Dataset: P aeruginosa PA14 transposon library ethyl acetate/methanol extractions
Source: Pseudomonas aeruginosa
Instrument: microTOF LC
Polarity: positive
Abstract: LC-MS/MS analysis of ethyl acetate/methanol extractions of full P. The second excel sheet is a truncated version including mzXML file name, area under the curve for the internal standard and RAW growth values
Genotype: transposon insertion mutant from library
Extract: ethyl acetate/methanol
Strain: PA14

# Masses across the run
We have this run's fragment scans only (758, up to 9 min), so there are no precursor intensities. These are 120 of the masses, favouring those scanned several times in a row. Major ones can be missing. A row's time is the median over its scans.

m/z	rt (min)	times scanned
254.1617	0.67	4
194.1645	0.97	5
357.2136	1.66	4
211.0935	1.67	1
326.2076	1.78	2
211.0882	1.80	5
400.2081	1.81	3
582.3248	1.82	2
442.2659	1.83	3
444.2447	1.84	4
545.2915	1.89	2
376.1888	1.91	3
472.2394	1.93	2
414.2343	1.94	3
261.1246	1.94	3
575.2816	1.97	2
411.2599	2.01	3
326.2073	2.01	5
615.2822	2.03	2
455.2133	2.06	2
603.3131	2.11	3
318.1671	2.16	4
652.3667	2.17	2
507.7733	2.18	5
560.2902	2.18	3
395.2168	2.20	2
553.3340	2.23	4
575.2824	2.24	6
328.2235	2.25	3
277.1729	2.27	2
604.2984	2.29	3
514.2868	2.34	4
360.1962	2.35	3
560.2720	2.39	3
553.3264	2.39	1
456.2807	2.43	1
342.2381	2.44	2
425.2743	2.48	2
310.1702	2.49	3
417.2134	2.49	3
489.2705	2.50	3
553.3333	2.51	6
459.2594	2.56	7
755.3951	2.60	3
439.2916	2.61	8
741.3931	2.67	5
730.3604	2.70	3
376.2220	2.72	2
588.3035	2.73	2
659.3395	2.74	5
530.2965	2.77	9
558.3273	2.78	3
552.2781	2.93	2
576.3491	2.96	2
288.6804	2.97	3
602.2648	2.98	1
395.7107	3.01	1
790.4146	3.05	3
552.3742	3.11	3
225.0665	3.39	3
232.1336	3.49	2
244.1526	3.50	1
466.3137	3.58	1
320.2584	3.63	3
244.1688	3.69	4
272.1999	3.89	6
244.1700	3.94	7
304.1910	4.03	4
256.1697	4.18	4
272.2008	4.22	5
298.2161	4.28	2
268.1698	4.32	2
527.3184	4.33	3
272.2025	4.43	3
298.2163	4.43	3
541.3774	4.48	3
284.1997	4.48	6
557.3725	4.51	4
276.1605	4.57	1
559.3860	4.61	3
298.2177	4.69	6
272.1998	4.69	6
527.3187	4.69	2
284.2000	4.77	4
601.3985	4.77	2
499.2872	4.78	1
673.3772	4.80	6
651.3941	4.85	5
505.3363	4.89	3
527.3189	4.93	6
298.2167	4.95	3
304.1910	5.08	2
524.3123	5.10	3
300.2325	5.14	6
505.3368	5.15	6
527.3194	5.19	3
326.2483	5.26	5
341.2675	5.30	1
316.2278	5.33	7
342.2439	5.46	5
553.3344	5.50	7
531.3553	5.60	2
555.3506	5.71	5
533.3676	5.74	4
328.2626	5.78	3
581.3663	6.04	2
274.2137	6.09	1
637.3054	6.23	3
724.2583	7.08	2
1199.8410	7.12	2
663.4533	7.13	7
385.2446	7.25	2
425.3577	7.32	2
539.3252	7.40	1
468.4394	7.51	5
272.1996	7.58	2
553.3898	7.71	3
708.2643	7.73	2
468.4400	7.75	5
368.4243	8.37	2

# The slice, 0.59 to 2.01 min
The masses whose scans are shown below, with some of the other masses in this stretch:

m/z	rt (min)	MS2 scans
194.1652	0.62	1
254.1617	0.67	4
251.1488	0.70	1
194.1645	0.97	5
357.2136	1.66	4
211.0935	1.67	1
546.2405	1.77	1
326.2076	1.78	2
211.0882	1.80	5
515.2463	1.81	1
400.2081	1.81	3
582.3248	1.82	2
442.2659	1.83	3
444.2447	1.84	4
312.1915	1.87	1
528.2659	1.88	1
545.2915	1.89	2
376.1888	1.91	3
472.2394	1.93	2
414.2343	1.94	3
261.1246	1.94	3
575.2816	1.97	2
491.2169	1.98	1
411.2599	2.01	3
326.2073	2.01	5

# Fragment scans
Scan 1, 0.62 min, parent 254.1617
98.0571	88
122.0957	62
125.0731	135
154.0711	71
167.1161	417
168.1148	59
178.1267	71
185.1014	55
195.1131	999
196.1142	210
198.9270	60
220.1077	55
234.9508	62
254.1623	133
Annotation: Tentatively Verpacamide A, NC(N)=NCCCC1NC(=O)C2CCCN2C1=O or a related isomer (C11H19N5O2, [M+H]+). Class: Carboxylic acids and derivatives.
Fragment ions:
m/z 122.0957 C8H12N+ (loss of C3H8N4O2)
m/z 154.0711 C5H8N5O+ (loss of C6H12O)
m/z 185.1014 C7H13N4O2+ (loss of C4H7N)
m/z 195.1131 C10H15N2O2+ (loss of CH5N3)
m/z 254.1623 precursor

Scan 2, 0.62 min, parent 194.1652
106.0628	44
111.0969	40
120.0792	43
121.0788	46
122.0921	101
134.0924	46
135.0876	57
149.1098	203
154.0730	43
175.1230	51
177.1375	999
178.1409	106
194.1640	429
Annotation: Best ion formula, uncertain: C11H20N3+.
Fragment ions:
m/z 120.0792 C8H10N+ (loss of C3H10N2)
m/z 177.1375 C11H17N2+ (loss of NH3)
m/z 194.1640 precursor

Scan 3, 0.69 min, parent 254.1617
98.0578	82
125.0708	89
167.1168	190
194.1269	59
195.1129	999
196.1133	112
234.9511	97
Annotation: Tentatively Verpacamide A, NC(N)=NCCCC1NC(=O)C2CCCN2C1=O or a related isomer (C11H19N5O2, [M+H]+). Class: Carboxylic acids and derivatives.
Fragment ions:
m/z 125.0708 C6H9N2O+ (loss of C5H11N3O)
m/z 167.1168 C9H15N2O+ (loss of C2H5N3O)
m/z 194.1269 C10H16N3O+ (loss of CH4N2O)
m/z 195.1129 C10H15N2O2+ (loss of CH5N3)

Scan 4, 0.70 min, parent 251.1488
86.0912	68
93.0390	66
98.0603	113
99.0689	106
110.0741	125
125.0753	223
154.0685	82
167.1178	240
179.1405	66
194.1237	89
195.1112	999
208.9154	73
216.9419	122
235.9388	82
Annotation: Likely formula C12H18N4O2 ([M+H]+, ion C12H19N4O2+). Class: Carboxylic acids and derivatives. A better scan would help confirm this.
Possible structures for C12H18N4O2 [M+H]+ (probability):
Cyclo(histidyl-leucyl), CC(C)CC1NC(=O)C(Cc2cnc[nH]2)NC1=O (0.27)
not listed (0.73)
Fragment ions:
m/z 98.0603 C5H8NO+ (loss of C7H11N3O)
m/z 167.1178 C9H15N2O+ (loss of C3H4N2O)
m/z 195.1112 C10H15N2O2+ (loss of C2H4N2)

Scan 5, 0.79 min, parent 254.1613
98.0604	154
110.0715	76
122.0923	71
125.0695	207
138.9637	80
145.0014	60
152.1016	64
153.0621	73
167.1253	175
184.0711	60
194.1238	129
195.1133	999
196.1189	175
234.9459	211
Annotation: Best ion formula, uncertain: C11H20N5O2+. A better scan would help confirm this.
Possible structures for C11H19N5O2 [M+H]+ (probability):
Verpacamide A, NC(N)=NCCCC1NC(=O)C2CCCN2C1=O (0.21)
not listed (0.79)
Fragment ions:
m/z 98.0604 C5H8NO+ (loss of C6H12N4O)
m/z 110.0715 C5H8N3+ (loss of C6H12N2O2)
m/z 122.0923 C3H12N3O2+ (loss of C8H8N2)
m/z 195.1133 C10H15N2O2+ (loss of CH5N3)

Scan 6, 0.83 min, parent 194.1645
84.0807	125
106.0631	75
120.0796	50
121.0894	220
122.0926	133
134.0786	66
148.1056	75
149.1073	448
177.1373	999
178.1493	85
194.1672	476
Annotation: Best ion formula, uncertain: C11H20N3+.
Fragment ions:
m/z 84.0807 C5H10N+ (loss of C6H10N2)
m/z 120.0796 C8H10N+ (loss of C3H10N2)
m/z 149.1073 C9H13N2+ (loss of C2H7N)
m/z 177.1373 C11H17N2+ (loss of NH3)
m/z 194.1672 precursor

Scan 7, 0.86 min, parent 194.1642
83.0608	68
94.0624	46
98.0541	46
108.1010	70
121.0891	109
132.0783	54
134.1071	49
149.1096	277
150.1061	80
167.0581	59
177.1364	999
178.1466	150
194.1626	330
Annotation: Best ion formula, uncertain: C11H20N3+.

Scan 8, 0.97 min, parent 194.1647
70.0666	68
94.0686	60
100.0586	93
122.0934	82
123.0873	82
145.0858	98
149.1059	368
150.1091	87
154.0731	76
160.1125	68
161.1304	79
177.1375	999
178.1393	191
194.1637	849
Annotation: Best ion formula, uncertain: C11H20N3+.
Fragment ions:
m/z 70.0666 C4H8N+ (loss of C7H12N2)
m/z 149.1059 C9H13N2+ (loss of C2H7N)
m/z 177.1375 C11H17N2+ (loss of NH3)
m/z 194.1637 precursor

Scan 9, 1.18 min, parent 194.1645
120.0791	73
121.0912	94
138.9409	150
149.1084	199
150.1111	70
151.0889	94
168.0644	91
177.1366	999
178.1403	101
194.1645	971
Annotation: Best ion formula, uncertain: C11H20N3+. A better scan would help confirm this.
Fragment ions:
m/z 120.0791 C8H10N+ (loss of C3H10N2)
m/z 149.1084 C9H13N2+ (loss of C2H7N)
m/z 177.1366 C11H17N2+ (loss of NH3)
m/z 194.1645 precursor

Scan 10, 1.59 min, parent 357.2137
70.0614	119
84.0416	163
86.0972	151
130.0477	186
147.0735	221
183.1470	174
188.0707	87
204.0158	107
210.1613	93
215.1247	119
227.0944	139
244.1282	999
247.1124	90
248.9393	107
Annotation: Likely formula C16H28N4O5 ([M+H]+, ion C16H29N4O5+). A better scan would help confirm this.
Possible structures for C16H28N4O5 [M+H]+ (probability):
Ile-Pro-Gln, CCC(C)C(N)C(=O)N1CCCC1C(=O)NC(CCC(N)=O)C(=O)O (0.10)
Leu-Pro-Gln, CC(C)CC(N)C(=O)N1CCCC1C(=O)NC(CCC(N)=O)C(=O)O (0.07)
not listed (0.83)
Fragment ions:
m/z 86.0972 C5H12N+
m/z 183.1470 C10H19N2O+ (loss of C6H10N2O4)
m/z 188.0707 C11H10NO2+
m/z 210.1613 C11H20N3O+ (loss of C5H9NO4)
m/z 244.1282 C10H18N3O4+ (loss of C6H11NO)

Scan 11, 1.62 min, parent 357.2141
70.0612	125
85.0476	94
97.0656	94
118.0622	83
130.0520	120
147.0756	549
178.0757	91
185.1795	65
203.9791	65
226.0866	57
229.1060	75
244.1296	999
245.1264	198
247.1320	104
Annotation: Tentatively Ile-Pro-Gln, CCC(C)C(N)C(=O)N1CCCC1C(=O)NC(CCC(N)=O)C(=O)O or a related isomer (C16H28N4O5, [M+H]+).
Possible structures for C16H28N4O5 [M+H]+ (probability):
Ile-Pro-Gln, CCC(C)C(N)C(=O)N1CCCC1C(=O)NC(CCC(N)=O)C(=O)O (0.38)
Leu-Pro-Gln, CC(C)CC(N)C(=O)N1CCCC1C(=O)NC(CCC(N)=O)C(=O)O (0.20)
not listed (0.42)
Fragment ions:
m/z 97.0656 C6H9O+
m/z 118.0622 C3H8N3O2+
m/z 147.0756 C5H11N2O3+
m/z 229.1060 C11H17O5+ (loss of C5H12N4)
m/z 244.1296 C10H18N3O4+ (loss of C6H11NO)

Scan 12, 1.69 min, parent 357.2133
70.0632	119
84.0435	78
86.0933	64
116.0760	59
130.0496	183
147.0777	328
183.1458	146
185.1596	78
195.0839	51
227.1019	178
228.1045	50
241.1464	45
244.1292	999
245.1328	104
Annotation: Tentatively Ile-Pro-Gln, CCC(C)C(N)C(=O)N1CCCC1C(=O)NC(CCC(N)=O)C(=O)O or a related isomer (C16H28N4O5, [M+H]+).
Possible structures for C16H28N4O5 [M+H]+ (probability):
Ile-Pro-Gln, CCC(C)C(N)C(=O)N1CCCC1C(=O)NC(CCC(N)=O)C(=O)O (0.38)
Leu-Pro-Gln, CC(C)CC(N)C(=O)N1CCCC1C(=O)NC(CCC(N)=O)C(=O)O (0.20)
not listed (0.42)
Fragment ions:
m/z 84.0435 C4H6NO+
m/z 130.0496 C5H8NO3+
m/z 147.0777 C5H11N2O3+
m/z 227.1019 C10H15N2O4+ (loss of C6H14N2O)
m/z 241.1464 C14H17N4+
m/z 244.1292 C10H18N3O4+ (loss of C6H11NO)

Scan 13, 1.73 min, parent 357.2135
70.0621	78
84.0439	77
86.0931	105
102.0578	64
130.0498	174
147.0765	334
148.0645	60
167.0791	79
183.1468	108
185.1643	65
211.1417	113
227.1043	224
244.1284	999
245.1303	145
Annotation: Tentatively Ile-Pro-Gln, CCC(C)C(N)C(=O)N1CCCC1C(=O)NC(CCC(N)=O)C(=O)O or a related isomer (C16H28N4O5, [M+H]+).
Possible structures for C16H28N4O5 [M+H]+ (probability):
Ile-Pro-Gln, CCC(C)C(N)C(=O)N1CCCC1C(=O)NC(CCC(N)=O)C(=O)O (0.38)
Leu-Pro-Gln, CC(C)CC(N)C(=O)N1CCCC1C(=O)NC(CCC(N)=O)C(=O)O (0.20)
not listed (0.42)
Fragment ions:
m/z 84.0439 C4H6NO+
m/z 130.0498 C5H8NO3+
m/z 147.0765 C5H11N2O3+
m/z 185.1643 C10H21N2O+ (loss of C6H8N2O4)
m/z 244.1284 C10H18N3O4+ (loss of C6H11NO)

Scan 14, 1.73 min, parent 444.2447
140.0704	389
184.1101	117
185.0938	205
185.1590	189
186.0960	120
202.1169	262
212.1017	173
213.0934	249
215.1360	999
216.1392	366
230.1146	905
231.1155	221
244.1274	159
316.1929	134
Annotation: Likely formula C19H33N5O7 ([M+H]+, ion C19H34N5O7+). A better scan would help confirm this.
Fragment ions:
m/z 140.0704 C7H10NO2+
m/z 185.0938 C8H13N2O3+
m/z 202.1169 C8H16N3O3+
m/z 212.1017 C9H14N3O3+
m/z 213.0934 C14H13O2+
m/z 230.1146 C9H16N3O4+

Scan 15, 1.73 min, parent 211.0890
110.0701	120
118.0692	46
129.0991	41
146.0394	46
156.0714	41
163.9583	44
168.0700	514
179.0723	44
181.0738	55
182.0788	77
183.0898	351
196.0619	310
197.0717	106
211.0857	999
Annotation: Likely Pyocyanin, C[n+]1c2ccccc2nc2c([O-])cccc21 (C13H10N2O, [M+H]+). Class: Diazanaphthalenes.
Possible structures for C13H10N2O [M+H]+ (probability):
Pyocyanin, C[n+]1c2ccccc2nc2c([O-])cccc21 (0.86)
not listed (0.14)
Fragment ions:
m/z 181.0738 C12H9N2+ (loss of CH2O)
m/z 183.0898 C12H11N2+ (loss of CO)
m/z 197.0717 C12H9N2O+ (loss of CH2)
m/z 211.0857 precursor

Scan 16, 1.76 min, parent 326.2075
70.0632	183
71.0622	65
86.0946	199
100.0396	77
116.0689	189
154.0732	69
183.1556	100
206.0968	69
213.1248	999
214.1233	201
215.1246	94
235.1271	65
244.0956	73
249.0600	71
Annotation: Best ion formula, uncertain: C16H28N3O4+.
Possible structures for C16H27N3O4 [M+H]+ (probability):
Ile-Pro-Pro, CCC(C)C(N)C(=O)N1CCCC1C(=O)N1CCCC1C(=O)O (0.38)
Leu-Pro-Pro, CC(C)CC(N)C(=O)N1CCCC1C(=O)N1CCCC1C(=O)O (0.13)
not listed (0.49)
Fragment ions:
m/z 70.0632 C4H8N+
m/z 71.0622 C3H7N2+
m/z 86.0946 C5H12N+
m/z 100.0396 C4H6NO2+
m/z 116.0689 C5H10NO2+
m/z 213.1248 C10H17N2O3+ (loss of C6H11NO)
m/z 214.1233 C14H16NO+

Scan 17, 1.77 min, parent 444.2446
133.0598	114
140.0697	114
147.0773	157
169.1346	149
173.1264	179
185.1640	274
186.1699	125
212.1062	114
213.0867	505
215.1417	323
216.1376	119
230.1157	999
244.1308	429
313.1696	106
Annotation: Likely formula C19H33N5O7 ([M+H]+, ion C19H34N5O7+). A better scan would help confirm this.
Possible structures for C19H33N5O7 [M+H]+ (probability):
CC(C)C(NC(=O)C1CCCN1C(=O)C(NC(=O)C(N)CCC(N)=O)C(C)O)C(=O)O (in silico) (0.11)
not listed (0.89)
Fragment ions:
m/z 133.0598 C4H9N2O3+
m/z 140.0697 C7H10NO2+
m/z 147.0773 C5H11N2O3+
m/z 169.1346 C9H17N2O+
m/z 185.1640 C10H21N2O+
m/z 212.1062 C14H14NO+
m/z 213.0867 C9H13N2O4+
m/z 215.1417 C15H19O+
m/z 216.1376 C14H18NO+

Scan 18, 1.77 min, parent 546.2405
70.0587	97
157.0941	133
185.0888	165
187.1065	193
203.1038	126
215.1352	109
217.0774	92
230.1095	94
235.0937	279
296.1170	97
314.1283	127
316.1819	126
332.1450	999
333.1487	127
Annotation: Best ion formula, uncertain: C22H36N5O11+.
Fragment ions:
m/z 187.1065 C8H15N2O3+
m/z 203.1038 C8H15N2O4+
m/z 314.1283 C8H20N5O8+

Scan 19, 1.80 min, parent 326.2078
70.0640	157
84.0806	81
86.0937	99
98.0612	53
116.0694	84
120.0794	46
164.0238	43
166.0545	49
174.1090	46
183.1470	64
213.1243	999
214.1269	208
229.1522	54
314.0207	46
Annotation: Tentatively Ile-Pro-Pro, CCC(C)C(N)C(=O)N1CCCC1C(=O)N1CCCC1C(=O)O or a related isomer (C16H27N3O4, [M+H]+). Class: Polypeptides.
Possible structures for C16H27N3O4 [M+H]+ (probability):
Ile-Pro-Pro, CCC(C)C(N)C(=O)N1CCCC1C(=O)N1CCCC1C(=O)O (0.34)
Leu-Pro-Pro, CC(C)CC(N)C(=O)N1CCCC1C(=O)N1CCCC1C(=O)O (0.30)
not listed (0.36)
Fragment ions:
m/z 70.0640 C4H8N+
m/z 84.0806 C5H10N+
m/z 98.0612 C5H8NO+
m/z 116.0694 C5H10NO2+
m/z 120.0794 C8H10N+
m/z 183.1470 C10H19N2O+ (loss of C6H9NO3)
m/z 213.1243 C10H17N2O3+ (loss of C6H11NO)
m/z 229.1522 C11H21N2O3+ (loss of C5H7NO)

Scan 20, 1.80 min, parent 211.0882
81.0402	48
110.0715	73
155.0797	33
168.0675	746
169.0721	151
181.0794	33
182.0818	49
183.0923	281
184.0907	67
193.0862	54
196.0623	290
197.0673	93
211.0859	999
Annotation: Likely Pyocyanin, C[n+]1c2ccccc2nc2c([O-])cccc21 (C13H10N2O, [M+H]+). Class: Diazanaphthalenes.
Possible structures for C13H10N2O [M+H]+ (probability):
Pyocyanin, C[n+]1c2ccccc2nc2c([O-])cccc21 (0.87)
not listed (0.13)
Fragment ions:
m/z 183.0923 C12H11N2+ (loss of CO)
m/z 211.0859 precursor

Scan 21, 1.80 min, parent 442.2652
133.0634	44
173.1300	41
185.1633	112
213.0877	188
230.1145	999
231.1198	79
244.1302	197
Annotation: Likely formula C20H35N5O6 ([M+H]+, ion C20H36N5O6+).
Possible structures for C20H35N5O6 [M+H]+ (probability):
CCC(C)C(N)C(=O)NC(C(=O)N1CCCC1C(=O)NC(CC(N)=O)C(=O)O)C(C)C (in silico) (0.10)
CC(C)CC(N)C(=O)NC(C(=O)N1CCCC1C(=O)NC(CC(N)=O)C(=O)O)C(C)C (in silico) (0.05)
not listed (0.85)
Fragment ions:
m/z 173.1300 C8H17N2O2+
m/z 213.0877 C9H13N2O4+
m/z 230.1145 C9H16N3O4+
m/z 244.1302 C10H18N3O4+ (loss of C10H18N2O2)

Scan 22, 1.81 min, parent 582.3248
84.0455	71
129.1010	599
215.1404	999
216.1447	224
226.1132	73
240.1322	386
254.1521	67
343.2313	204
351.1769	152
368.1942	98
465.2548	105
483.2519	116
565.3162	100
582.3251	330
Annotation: Likely formula C26H43N7O8 ([M+H]+, ion C26H44N7O8+). Class: Polypeptides. A better scan would help confirm this.
Possible structures for C26H43N7O8 [M+H]+ (probability):
CC(C)C(NC(=O)C1CCCN1C(=O)C(CCCCN)NC(=O)C(CCC(N)=O)NC(=O)C1CCC(=O)N1)C(=O)O (in silico) (0.14)
not listed (0.86)
Fragment ions:
m/z 84.0455 C4H6NO+
m/z 215.1404 C10H19N2O3+
m/z 226.1132 C5H16N5O5+
m/z 368.1942 C16H26N5O5+
m/z 483.2519 C21H35N6O7+ (loss of C5H9NO)
m/z 582.3251 precursor

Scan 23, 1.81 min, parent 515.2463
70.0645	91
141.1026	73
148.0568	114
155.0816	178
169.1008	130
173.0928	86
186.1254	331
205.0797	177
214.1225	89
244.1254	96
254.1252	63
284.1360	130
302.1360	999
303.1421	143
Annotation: Likely formula C21H34N6O9 ([M+H]+, ion C21H35N6O9+). A better scan would help confirm this.
Possible structures for C21H34N6O9 [M+H]+ (probability):
CC(C)C(NC(=O)C(N)CC(N)=O)C(=O)N1CCCC1C(=O)NCC(=O)NC(CCC(=O)O)C(=O)O (in silico) (0.15)
not listed (0.85)
Fragment ions:
m/z 70.0645 C4H8N+
m/z 141.1026 C7H13N2O+
m/z 155.0816 C7H11N2O2+
m/z 169.1008 C13H13+
m/z 173.0928 C7H13N2O3+
m/z 214.1225 C14H16NO+
m/z 244.1254 C5H18N5O6+

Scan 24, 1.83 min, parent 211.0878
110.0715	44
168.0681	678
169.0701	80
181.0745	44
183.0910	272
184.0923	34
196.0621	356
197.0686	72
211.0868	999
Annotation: Likely Pyocyanin, C[n+]1c2ccccc2nc2c([O-])cccc21 (C13H10N2O, [M+H]+). Class: Diazanaphthalenes.
Possible structures for C13H10N2O [M+H]+ (probability):
Pyocyanin, C[n+]1c2ccccc2nc2c([O-])cccc21 (0.89)
not listed (0.11)
Fragment ions:
m/z 181.0745 C12H9N2+ (loss of CH2O)
m/z 183.0910 C12H11N2+ (loss of CO)
m/z 197.0686 C12H9N2O+ (loss of CH2)
m/z 211.0868 precursor

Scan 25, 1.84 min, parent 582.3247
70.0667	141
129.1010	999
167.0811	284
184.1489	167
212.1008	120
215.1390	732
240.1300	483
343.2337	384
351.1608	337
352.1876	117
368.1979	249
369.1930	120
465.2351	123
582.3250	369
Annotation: Likely formula C26H43N7O8 ([M+H]+, ion C26H44N7O8+). Class: Polypeptides. A better scan would help confirm this.
Fragment ions:
m/z 70.0667 C4H8N+
m/z 167.0811 C8H11N2O2+
m/z 215.1390 C10H19N2O3+
m/z 240.1300 C6H18N5O5+
m/z 351.1608 C11H23N6O7+
m/z 352.1876 C17H26N3O5+
m/z 369.1930 C19H29O7+
m/z 465.2351 C22H33N4O7+ (loss of C4H11N3O)
m/z 582.3250 precursor

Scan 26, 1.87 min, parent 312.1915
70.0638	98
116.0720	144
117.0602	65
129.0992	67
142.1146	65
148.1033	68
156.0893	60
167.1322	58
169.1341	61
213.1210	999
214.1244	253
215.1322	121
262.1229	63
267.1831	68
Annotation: Likely Val-pro-pro, CC(C)C(N)C(=O)N1CCCC1C(=O)N1CCCC1C(=O)O or a close isomer (C15H25N3O4, [M+H]+).
Fragment ions:
m/z 70.0638 C4H8N+
m/z 116.0720 C5H10NO2+ (loss of C10H16N2O2)
m/z 169.1341 C9H17N2O+ (loss of C6H9NO3)
m/z 213.1210 C10H17N2O3+ (loss of C5H9NO)

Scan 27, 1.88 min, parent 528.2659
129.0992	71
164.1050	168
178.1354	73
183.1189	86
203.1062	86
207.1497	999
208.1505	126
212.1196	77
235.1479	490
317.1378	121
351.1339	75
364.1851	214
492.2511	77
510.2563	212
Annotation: Best ion formula, uncertain: C23H38N5O9+. This ion alone may not settle the call.
Fragment ions:
m/z 183.1189 C14H15+
m/z 203.1062 C13H15O2+
m/z 207.1497 C12H19N2O+
m/z 235.1479 C18H19+
m/z 510.2563 C23H36N5O8+ (loss of H2O)

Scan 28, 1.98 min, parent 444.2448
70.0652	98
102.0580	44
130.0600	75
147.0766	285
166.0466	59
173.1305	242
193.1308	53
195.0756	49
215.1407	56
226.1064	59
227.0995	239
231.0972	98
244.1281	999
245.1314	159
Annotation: Likely formula C19H33N5O7 ([M+H]+, ion C19H34N5O7+). A better scan would help confirm this.
Possible structures for C19H33N5O7 [M+H]+ (probability):
CC(C)C(NC(=O)C(N)C(C)O)C(=O)N1CCCC1C(=O)NC(CCC(N)=O)C(=O)O (in silico) (0.06)
CCC(C)C(NC(=O)C(N)CO)C(=O)N1CCCC1C(=O)NC(CCC(N)=O)C(=O)O (in silico) (0.04)
not listed (0.90)
Fragment ions:
m/z 70.0652 C4H8N+
m/z 130.0600 C4H8N3O2+
m/z 147.0766 C5H11N2O3+
m/z 166.0466 C3H8N3O5+
m/z 173.1305 C13H17+
m/z 195.0756 C9H11N2O3+
m/z 227.0995 C5H15N4O6+
m/z 231.0972 C9H15N2O5+
m/z 244.1281 C10H18N3O4+

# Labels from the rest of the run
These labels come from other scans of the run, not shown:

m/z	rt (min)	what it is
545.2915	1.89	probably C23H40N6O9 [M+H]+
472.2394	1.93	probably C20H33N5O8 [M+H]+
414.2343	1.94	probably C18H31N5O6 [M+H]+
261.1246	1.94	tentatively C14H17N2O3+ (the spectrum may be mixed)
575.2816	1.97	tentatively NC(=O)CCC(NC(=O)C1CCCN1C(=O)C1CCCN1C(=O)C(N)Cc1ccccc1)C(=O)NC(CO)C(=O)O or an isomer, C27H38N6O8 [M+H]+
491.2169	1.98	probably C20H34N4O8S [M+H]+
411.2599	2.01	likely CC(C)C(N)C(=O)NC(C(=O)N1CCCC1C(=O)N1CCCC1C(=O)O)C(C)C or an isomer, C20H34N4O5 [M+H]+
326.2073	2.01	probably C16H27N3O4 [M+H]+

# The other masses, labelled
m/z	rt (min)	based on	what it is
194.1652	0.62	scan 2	tentatively C11H20N3+
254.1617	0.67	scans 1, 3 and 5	tentatively Verpacamide A or an isomer, C11H19N5O2 [M+H]+
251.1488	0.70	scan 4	probably C12H18N4O2 [M+H]+
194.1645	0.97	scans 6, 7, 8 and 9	tentatively C11H20N3+
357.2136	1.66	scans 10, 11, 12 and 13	tentatively Ile-Pro-Gln or an isomer, C16H28N4O5 [M+H]+
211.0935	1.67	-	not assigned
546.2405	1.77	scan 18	tentatively C22H36N5O11+
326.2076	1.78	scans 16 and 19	tentatively Ile-Pro-Pro or an isomer, C16H27N3O4 [M+H]+
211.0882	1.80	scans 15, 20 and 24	likely Pyocyanin, C13H10N2O [M+H]+
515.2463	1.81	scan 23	probably C21H34N6O9 [M+H]+
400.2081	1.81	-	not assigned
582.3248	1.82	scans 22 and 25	probably C26H43N7O8 [M+H]+
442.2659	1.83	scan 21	probably C20H35N5O6 [M+H]+
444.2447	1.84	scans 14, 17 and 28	probably C19H33N5O7 [M+H]+
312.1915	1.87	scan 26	likely Val-pro-pro or an isomer, C15H25N3O4 [M+H]+
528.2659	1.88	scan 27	tentatively C23H38N5O9+
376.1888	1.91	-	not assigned